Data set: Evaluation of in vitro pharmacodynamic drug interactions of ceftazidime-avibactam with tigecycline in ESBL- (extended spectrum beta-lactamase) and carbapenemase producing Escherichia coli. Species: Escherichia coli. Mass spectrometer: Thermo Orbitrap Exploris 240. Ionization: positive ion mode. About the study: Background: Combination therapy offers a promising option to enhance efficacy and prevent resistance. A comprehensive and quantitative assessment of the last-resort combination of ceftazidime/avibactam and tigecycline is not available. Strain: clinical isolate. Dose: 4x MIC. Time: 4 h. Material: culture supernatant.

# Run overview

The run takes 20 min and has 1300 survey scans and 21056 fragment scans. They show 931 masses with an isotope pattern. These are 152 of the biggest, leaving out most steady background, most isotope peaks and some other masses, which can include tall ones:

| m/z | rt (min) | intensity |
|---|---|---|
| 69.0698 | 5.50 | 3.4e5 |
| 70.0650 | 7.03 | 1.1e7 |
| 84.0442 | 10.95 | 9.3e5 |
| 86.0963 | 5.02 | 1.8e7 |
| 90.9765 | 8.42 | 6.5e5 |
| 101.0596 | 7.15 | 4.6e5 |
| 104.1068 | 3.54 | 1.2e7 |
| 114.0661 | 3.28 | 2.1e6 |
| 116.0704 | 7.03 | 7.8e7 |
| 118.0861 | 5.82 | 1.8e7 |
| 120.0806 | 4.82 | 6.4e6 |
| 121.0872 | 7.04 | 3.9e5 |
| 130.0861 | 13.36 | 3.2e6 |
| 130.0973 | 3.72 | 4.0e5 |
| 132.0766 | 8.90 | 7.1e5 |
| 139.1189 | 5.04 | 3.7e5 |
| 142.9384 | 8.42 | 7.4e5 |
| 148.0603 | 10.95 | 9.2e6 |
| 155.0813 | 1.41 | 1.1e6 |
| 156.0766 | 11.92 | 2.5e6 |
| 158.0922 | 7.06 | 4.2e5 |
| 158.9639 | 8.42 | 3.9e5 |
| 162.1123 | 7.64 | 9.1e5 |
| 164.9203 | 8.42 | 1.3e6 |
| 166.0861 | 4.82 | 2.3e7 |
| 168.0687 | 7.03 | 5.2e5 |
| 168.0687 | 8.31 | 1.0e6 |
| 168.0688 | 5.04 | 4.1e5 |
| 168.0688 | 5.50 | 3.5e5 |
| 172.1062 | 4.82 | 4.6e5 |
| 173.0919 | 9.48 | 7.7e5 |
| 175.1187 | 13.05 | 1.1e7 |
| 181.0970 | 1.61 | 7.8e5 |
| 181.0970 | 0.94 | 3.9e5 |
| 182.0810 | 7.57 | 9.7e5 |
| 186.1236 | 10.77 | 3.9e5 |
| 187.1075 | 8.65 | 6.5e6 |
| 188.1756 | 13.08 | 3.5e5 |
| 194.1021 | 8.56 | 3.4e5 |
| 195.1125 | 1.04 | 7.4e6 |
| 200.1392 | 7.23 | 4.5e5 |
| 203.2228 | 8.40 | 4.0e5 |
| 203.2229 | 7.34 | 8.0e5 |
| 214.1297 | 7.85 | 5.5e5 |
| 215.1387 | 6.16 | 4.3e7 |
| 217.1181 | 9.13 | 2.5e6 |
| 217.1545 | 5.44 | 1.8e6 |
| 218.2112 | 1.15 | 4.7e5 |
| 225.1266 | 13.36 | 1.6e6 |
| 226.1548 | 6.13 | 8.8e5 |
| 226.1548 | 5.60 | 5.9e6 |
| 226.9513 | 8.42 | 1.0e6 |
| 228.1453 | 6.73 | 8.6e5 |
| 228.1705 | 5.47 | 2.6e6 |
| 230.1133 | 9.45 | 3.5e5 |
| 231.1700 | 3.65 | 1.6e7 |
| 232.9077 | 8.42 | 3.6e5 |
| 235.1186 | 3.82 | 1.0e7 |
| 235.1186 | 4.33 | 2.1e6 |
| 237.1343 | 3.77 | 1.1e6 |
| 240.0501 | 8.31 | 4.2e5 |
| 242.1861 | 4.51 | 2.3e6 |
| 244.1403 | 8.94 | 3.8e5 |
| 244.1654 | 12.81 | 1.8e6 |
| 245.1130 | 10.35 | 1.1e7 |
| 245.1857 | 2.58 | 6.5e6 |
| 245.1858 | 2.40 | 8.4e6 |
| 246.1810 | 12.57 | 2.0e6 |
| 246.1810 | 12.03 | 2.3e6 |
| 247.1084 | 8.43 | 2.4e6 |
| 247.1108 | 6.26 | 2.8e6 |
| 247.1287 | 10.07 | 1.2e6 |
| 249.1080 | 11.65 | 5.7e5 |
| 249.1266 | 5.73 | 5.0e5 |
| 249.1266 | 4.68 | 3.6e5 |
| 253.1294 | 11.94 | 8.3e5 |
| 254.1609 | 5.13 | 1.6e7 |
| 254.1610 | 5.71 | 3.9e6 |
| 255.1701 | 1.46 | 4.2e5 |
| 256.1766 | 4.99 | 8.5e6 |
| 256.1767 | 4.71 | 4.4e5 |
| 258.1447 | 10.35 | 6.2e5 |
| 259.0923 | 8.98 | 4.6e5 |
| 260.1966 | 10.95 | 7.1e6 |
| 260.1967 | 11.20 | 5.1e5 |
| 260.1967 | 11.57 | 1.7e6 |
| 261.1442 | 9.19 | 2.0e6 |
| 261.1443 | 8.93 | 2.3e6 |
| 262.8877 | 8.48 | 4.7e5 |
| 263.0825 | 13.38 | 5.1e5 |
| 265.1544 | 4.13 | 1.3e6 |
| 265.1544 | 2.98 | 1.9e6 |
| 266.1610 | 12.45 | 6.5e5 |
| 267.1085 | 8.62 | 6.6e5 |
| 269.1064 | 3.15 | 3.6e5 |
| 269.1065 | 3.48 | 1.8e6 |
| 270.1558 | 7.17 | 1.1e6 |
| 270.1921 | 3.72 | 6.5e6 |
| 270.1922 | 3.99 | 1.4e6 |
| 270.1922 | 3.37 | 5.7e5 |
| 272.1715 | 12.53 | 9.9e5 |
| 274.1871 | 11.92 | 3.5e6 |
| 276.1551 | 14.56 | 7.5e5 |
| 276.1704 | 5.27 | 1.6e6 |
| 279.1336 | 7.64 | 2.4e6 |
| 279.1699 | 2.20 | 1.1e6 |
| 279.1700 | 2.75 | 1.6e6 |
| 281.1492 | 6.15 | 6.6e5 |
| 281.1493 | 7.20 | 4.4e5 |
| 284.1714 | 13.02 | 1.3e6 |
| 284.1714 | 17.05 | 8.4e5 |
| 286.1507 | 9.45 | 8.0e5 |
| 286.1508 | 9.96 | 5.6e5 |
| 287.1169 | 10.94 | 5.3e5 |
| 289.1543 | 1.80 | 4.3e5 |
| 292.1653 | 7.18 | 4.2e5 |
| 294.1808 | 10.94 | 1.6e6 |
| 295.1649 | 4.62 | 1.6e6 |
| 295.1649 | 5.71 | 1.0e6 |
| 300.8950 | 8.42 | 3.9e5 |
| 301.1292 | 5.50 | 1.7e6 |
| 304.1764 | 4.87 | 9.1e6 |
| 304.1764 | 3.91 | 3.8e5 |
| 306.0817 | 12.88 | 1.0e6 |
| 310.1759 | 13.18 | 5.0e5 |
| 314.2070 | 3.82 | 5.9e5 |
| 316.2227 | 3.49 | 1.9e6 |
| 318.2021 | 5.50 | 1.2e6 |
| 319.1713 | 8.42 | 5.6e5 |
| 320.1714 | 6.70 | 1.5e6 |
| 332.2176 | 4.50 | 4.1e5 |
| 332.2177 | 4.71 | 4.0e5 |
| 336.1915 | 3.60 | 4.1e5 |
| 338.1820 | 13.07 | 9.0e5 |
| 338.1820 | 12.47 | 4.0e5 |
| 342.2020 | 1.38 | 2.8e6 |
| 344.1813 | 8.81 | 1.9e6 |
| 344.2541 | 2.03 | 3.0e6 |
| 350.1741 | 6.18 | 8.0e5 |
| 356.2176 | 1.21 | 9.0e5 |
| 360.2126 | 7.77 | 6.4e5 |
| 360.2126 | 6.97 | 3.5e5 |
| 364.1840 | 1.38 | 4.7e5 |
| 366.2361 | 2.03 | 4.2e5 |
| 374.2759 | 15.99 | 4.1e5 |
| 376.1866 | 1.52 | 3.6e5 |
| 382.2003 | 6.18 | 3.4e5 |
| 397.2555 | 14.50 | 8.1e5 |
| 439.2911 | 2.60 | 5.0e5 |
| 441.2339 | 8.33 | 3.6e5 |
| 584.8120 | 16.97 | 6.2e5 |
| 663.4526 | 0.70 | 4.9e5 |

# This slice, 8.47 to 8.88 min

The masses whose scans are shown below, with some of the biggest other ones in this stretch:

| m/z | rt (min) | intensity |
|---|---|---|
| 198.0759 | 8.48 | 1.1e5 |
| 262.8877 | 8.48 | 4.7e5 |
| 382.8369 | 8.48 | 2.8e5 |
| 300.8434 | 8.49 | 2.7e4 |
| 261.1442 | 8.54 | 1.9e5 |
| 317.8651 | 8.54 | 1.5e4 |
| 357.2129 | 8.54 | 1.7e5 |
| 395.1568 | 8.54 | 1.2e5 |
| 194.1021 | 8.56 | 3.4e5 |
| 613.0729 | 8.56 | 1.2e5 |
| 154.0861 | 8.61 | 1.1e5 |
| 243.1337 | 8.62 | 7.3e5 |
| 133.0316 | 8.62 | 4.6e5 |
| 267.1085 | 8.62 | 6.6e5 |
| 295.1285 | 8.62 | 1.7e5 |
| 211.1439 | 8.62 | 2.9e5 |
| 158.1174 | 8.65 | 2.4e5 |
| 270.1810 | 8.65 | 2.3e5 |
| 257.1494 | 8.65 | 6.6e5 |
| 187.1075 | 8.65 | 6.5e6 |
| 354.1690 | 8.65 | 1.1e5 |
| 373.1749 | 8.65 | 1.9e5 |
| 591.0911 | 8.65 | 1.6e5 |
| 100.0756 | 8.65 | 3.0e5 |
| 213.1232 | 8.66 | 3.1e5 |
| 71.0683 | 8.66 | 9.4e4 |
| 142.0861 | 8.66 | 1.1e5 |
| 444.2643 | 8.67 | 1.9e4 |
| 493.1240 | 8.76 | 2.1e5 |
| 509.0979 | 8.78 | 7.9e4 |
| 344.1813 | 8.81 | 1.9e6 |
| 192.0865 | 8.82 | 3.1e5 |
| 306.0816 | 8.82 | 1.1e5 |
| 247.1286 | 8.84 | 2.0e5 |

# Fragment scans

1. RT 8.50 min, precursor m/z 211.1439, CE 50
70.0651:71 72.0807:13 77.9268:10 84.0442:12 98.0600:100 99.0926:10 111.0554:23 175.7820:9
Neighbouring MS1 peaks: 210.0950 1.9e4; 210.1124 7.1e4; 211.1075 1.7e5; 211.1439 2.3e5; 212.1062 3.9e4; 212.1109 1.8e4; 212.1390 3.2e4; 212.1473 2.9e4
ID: Ion formula C11H19N2O2+; adduct and structure open. Likely class: Carboxylic acids and derivatives.
Fragment ions: 70.0651 C4H8N+; 72.0807 C4H10N+; 84.0442 C4H6NO+; 98.0600 C5H8NO+; 99.0926 C5H11N2+; 111.0554 C5H7N2O+

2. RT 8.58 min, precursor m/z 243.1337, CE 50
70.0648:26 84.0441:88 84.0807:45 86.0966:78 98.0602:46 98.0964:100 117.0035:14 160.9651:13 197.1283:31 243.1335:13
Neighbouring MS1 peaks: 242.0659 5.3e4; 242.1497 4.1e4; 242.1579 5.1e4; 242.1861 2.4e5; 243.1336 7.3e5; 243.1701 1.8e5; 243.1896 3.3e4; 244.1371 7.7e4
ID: Ion formula C11H19N2O4+; adduct and structure open. This scan alone may not settle the call.
Fragment ions: 70.0648 C4H8N+; 84.0441 C4H6NO+; 84.0807 C5H10N+; 86.0966 C5H12N+; 98.0602 C5H8NO+; 98.0964 C6H12N+; 197.1283 C10H17N2O2+ (loss of CH2O2); 243.1335 C11H19N2O4+ precursor

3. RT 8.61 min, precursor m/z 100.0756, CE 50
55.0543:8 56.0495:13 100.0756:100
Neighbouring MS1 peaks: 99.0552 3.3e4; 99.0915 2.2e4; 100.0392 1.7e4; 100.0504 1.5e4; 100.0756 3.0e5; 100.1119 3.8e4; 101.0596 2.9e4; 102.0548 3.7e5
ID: Ion formula C5H10NO+; adduct and structure open.
Fragment ions: 55.0543 C4H7+ (loss of CH3NO); 56.0495 C3H6N+ (loss of C2H4O); 100.0756 C5H10NO+ precursor

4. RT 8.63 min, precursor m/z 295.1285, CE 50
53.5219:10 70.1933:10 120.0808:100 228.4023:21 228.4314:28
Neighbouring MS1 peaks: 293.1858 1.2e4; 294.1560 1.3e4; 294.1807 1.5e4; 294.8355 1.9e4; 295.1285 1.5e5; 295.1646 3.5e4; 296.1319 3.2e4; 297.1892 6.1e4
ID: Ion C14H19N2O5+, likely [M+H]+ of C14H18N2O5; structure open. This scan alone may not settle the call.
Fragment ions: 120.0808 C8H10N+

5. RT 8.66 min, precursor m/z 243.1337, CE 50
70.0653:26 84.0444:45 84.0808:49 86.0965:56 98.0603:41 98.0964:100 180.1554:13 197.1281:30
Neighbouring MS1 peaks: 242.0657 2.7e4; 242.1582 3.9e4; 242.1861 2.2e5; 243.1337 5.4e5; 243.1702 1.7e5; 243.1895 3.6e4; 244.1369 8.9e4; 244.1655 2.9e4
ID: Ion formula C11H19N2O4+; adduct and structure open.
Fragment ions: 70.0653 C4H8N+; 84.0444 C4H6NO+; 84.0808 C5H10N+; 86.0965 C5H12N+; 98.0603 C5H8NO+; 98.0964 C6H12N+; 197.1281 C10H17N2O2+ (loss of CH2O2)

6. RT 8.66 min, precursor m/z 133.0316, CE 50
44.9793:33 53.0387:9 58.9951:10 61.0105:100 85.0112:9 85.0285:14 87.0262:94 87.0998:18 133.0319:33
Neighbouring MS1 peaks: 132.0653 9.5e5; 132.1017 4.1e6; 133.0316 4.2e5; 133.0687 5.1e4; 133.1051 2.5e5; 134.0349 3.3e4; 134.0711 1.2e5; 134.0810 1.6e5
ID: Ion formula C5H9O2S+; adduct and structure open.
Fragment ions: 44.9793 CHS+ (loss of C4H8O2); 53.0387 C4H5+ (loss of CH4O2S); 58.9951 C2H3S+ (loss of C3H6O2); 61.0105 C2H5S+ (loss of C3H4O2); 85.0112 C4H5S+ (loss of CH4O2); 85.0285 C4H5O2+ (loss of CH4S); 87.0262 C4H7S+ (loss of CH2O2); 133.0319 C5H9O2S+ precursor

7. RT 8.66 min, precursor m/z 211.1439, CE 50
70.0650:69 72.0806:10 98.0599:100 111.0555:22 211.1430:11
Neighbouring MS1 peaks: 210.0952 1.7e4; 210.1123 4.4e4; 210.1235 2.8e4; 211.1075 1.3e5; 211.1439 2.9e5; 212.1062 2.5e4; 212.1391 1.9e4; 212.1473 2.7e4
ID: Ion formula C11H19N2O2+; adduct and structure open. Likely class: Carboxylic acids and derivatives.
Fragment ions: 70.0650 C4H8N+; 72.0806 C4H10N+; 98.0599 C5H8NO+; 111.0555 C5H7N2O+; 211.1430 C11H19N2O2+ precursor

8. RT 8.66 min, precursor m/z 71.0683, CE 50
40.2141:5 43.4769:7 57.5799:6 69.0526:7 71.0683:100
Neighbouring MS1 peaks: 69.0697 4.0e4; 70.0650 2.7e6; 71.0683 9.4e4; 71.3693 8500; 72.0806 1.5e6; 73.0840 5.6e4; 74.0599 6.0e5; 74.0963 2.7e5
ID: Ion formula C4H8N+; adduct and structure open. What was isolated is the M+1 isotope of that ion.

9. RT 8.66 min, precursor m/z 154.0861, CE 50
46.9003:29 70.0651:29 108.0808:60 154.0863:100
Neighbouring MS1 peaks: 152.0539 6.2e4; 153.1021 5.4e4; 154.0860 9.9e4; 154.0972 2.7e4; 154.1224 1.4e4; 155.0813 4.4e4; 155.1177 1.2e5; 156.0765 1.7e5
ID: Ion formula C8H12NO2+; adduct and structure open.
Fragment ions: 70.0651 C4H8N+ (loss of C4H4O2); 108.0808 C7H10N+ (loss of CH2O2); 154.0863 C8H12NO2+ precursor

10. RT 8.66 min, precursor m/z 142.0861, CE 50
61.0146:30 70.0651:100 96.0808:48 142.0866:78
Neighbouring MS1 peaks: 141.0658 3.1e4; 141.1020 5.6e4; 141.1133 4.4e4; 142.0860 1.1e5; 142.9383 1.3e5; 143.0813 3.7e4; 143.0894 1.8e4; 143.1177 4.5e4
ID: Ion formula C7H12NO2+; adduct and structure open.
Fragment ions: 70.0651 C4H8N+ (loss of C3H4O2); 96.0808 C6H10N+ (loss of CH2O2); 142.0866 C7H12NO2+ precursor

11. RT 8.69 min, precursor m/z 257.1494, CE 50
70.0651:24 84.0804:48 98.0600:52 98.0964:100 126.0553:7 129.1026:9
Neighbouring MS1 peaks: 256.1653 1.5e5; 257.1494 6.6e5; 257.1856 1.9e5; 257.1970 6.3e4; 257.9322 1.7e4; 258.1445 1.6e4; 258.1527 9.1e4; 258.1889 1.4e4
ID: Ion C12H21N2O4+, likely [M+H]+ of C12H20N2O4; structure open. Likely class: Carboxylic acids and derivatives.
Chance of each structure for C12H20N2O4 [M+H]+: CCC(C)C(NC(=O)CN1CCCC1=O)C(=O)O 0.10; CC(C)CC(NC(=O)C1CCCN1C=O)C(=O)O (in silico) 0.06; CCC(C)C(NC(=O)C1CCCN1C=O)C(=O)O (in silico) 0.05; CC(C)CC(NC(=O)CN1CCCC1=O)C(=O)O 0.03; something else 0.76
Fragment ions: 70.0651 C4H8N+; 84.0804 C5H10N+; 98.0600 C5H8NO+; 98.0964 C6H12N+; 126.0553 C6H8NO2+; 129.1026 C6H13N2O+

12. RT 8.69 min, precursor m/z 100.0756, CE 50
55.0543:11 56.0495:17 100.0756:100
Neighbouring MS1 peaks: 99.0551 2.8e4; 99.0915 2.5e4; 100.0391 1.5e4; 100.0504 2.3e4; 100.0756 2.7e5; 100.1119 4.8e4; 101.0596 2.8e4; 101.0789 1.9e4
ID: Ion formula C5H10NO+; adduct and structure open.
Fragment ions: 55.0543 C4H7+ (loss of CH3NO); 56.0495 C3H6N+ (loss of C2H4O); 100.0756 C5H10NO+ precursor

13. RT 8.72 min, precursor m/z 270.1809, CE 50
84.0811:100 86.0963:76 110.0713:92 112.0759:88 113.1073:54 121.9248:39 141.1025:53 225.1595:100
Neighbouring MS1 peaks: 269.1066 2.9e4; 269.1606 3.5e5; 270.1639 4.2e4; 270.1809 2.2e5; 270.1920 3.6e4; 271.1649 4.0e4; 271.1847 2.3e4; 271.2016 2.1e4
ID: Ion formula C13H24N3O3+; adduct and structure open. Likely class: Carboxylic acids and derivatives.
Fragment ions: 84.0811 C5H10N+; 86.0963 C5H12N+; 110.0713 C5H8N3+; 112.0759 C6H10NO+; 113.1073 C6H13N2+; 141.1025 C7H13N2O+; 225.1595 C12H21N2O2+ (loss of CH3NO)

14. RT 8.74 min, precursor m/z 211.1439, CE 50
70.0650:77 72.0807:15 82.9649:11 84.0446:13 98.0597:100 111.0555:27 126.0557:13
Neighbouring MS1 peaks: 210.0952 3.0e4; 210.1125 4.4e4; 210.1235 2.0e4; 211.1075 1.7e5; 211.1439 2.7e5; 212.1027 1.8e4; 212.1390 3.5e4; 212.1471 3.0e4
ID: Ion formula C11H19N2O2+; adduct and structure open. Likely class: Carboxylic acids and derivatives.
Fragment ions: 70.0650 C4H8N+; 72.0807 C4H10N+; 84.0446 C4H6NO+; 98.0597 C5H8NO+; 111.0555 C5H7N2O+; 126.0557 C6H8NO2+ (loss of C5H11N)

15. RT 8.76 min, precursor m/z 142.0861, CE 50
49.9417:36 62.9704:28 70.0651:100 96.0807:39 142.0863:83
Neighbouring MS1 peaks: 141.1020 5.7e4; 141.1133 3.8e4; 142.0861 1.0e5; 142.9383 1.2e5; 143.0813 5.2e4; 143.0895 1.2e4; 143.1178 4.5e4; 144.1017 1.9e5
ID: Ion formula C7H12NO2+; adduct and structure open.
Fragment ions: 70.0651 C4H8N+ (loss of C3H4O2); 96.0807 C6H10N+ (loss of CH2O2); 142.0863 C7H12NO2+ precursor

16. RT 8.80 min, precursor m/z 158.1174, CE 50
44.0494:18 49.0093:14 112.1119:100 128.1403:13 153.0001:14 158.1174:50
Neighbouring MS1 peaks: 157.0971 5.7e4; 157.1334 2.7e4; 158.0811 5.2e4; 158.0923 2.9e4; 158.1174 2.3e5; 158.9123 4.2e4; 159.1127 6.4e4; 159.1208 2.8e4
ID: Ion formula C8H16NO2+; adduct and structure open. Likely class: Carboxylic acids and derivatives.
Fragment ions: 44.0494 C2H6N+; 112.1119 C7H14N+ (loss of CH2O2); 158.1174 C8H16NO2+ precursor

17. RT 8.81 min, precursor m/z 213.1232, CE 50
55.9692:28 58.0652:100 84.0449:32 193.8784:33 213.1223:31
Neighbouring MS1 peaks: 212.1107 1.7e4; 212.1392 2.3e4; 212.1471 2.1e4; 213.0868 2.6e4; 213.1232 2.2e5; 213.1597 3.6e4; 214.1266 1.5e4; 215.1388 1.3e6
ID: Ion formula probably C10H17N2O3+.
Fragment ions: 58.0652 C3H8N+; 84.0449 C4H6NO+; 213.1223 C10H17N2O3+ precursor

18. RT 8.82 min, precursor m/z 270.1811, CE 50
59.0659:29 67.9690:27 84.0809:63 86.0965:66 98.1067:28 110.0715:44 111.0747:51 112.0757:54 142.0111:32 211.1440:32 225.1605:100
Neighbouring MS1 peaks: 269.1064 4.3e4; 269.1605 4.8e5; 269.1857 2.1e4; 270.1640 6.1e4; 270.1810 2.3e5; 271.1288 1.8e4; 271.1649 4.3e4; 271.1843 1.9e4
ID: Ion formula probably C13H24N3O3+.
Fragment ions: 84.0809 C5H10N+; 86.0965 C5H12N+; 110.0715 C5H8N3+; 112.0757 C6H10NO+; 211.1440 C11H19N2O2+ (loss of C2H5NO); 225.1605 C12H21N2O2+ (loss of CH3NO)

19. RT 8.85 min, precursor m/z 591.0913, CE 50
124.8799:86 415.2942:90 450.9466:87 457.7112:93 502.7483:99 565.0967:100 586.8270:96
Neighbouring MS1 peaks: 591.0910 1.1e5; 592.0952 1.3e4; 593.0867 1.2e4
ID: Likely inorganic or metal-containing ion.

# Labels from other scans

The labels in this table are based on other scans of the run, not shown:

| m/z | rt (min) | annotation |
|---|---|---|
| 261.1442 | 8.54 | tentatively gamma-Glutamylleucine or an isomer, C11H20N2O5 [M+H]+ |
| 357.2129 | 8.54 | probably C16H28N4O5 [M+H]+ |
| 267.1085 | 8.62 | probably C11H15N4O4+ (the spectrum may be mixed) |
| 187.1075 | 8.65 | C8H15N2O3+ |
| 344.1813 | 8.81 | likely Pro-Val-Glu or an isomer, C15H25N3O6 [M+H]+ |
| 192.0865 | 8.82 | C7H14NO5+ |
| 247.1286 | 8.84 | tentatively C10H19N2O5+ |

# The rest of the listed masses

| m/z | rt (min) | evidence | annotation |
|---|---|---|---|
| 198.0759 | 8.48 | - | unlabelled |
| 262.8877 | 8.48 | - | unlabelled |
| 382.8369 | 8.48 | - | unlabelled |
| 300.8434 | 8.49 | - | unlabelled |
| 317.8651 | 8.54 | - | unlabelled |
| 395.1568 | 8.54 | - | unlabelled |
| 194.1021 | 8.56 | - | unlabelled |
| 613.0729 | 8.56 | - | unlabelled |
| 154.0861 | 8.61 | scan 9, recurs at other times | C8H12NO2+ (perhaps background, or a peak's tail) |
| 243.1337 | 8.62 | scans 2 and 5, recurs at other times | probably C11H19N2O4+ (perhaps background, or a peak's tail) |
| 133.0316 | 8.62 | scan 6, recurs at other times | C5H9O2S+ (perhaps background, or a peak's tail) |
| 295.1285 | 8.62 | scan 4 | probably C14H18N2O5 [M+H]+ |
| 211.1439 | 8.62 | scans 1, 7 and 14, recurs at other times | C11H19N2O2+ (perhaps background, or a peak's tail) |
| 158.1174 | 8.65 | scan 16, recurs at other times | C8H16NO2+ (perhaps background, or a peak's tail) |
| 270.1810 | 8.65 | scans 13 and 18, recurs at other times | C13H24N3O3+ (perhaps background, or a peak's tail) |
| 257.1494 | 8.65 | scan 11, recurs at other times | probably C12H20N2O4 [M+H]+ (perhaps background, or a peak's tail) |
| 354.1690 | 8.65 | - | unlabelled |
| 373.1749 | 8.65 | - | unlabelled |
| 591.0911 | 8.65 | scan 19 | probably an inorganic or metal-containing ion |
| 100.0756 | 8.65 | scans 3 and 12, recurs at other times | C5H10NO+ (perhaps background, or a peak's tail) |
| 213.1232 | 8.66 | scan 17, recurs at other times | tentatively C10H17N2O3+ (perhaps background, or a peak's tail) |
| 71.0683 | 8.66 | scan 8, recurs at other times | perhaps an isotope peak of C4H8N+ (perhaps background, or a peak's tail) |
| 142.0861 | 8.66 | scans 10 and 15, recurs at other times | C7H12NO2+ (perhaps background, or a peak's tail) |
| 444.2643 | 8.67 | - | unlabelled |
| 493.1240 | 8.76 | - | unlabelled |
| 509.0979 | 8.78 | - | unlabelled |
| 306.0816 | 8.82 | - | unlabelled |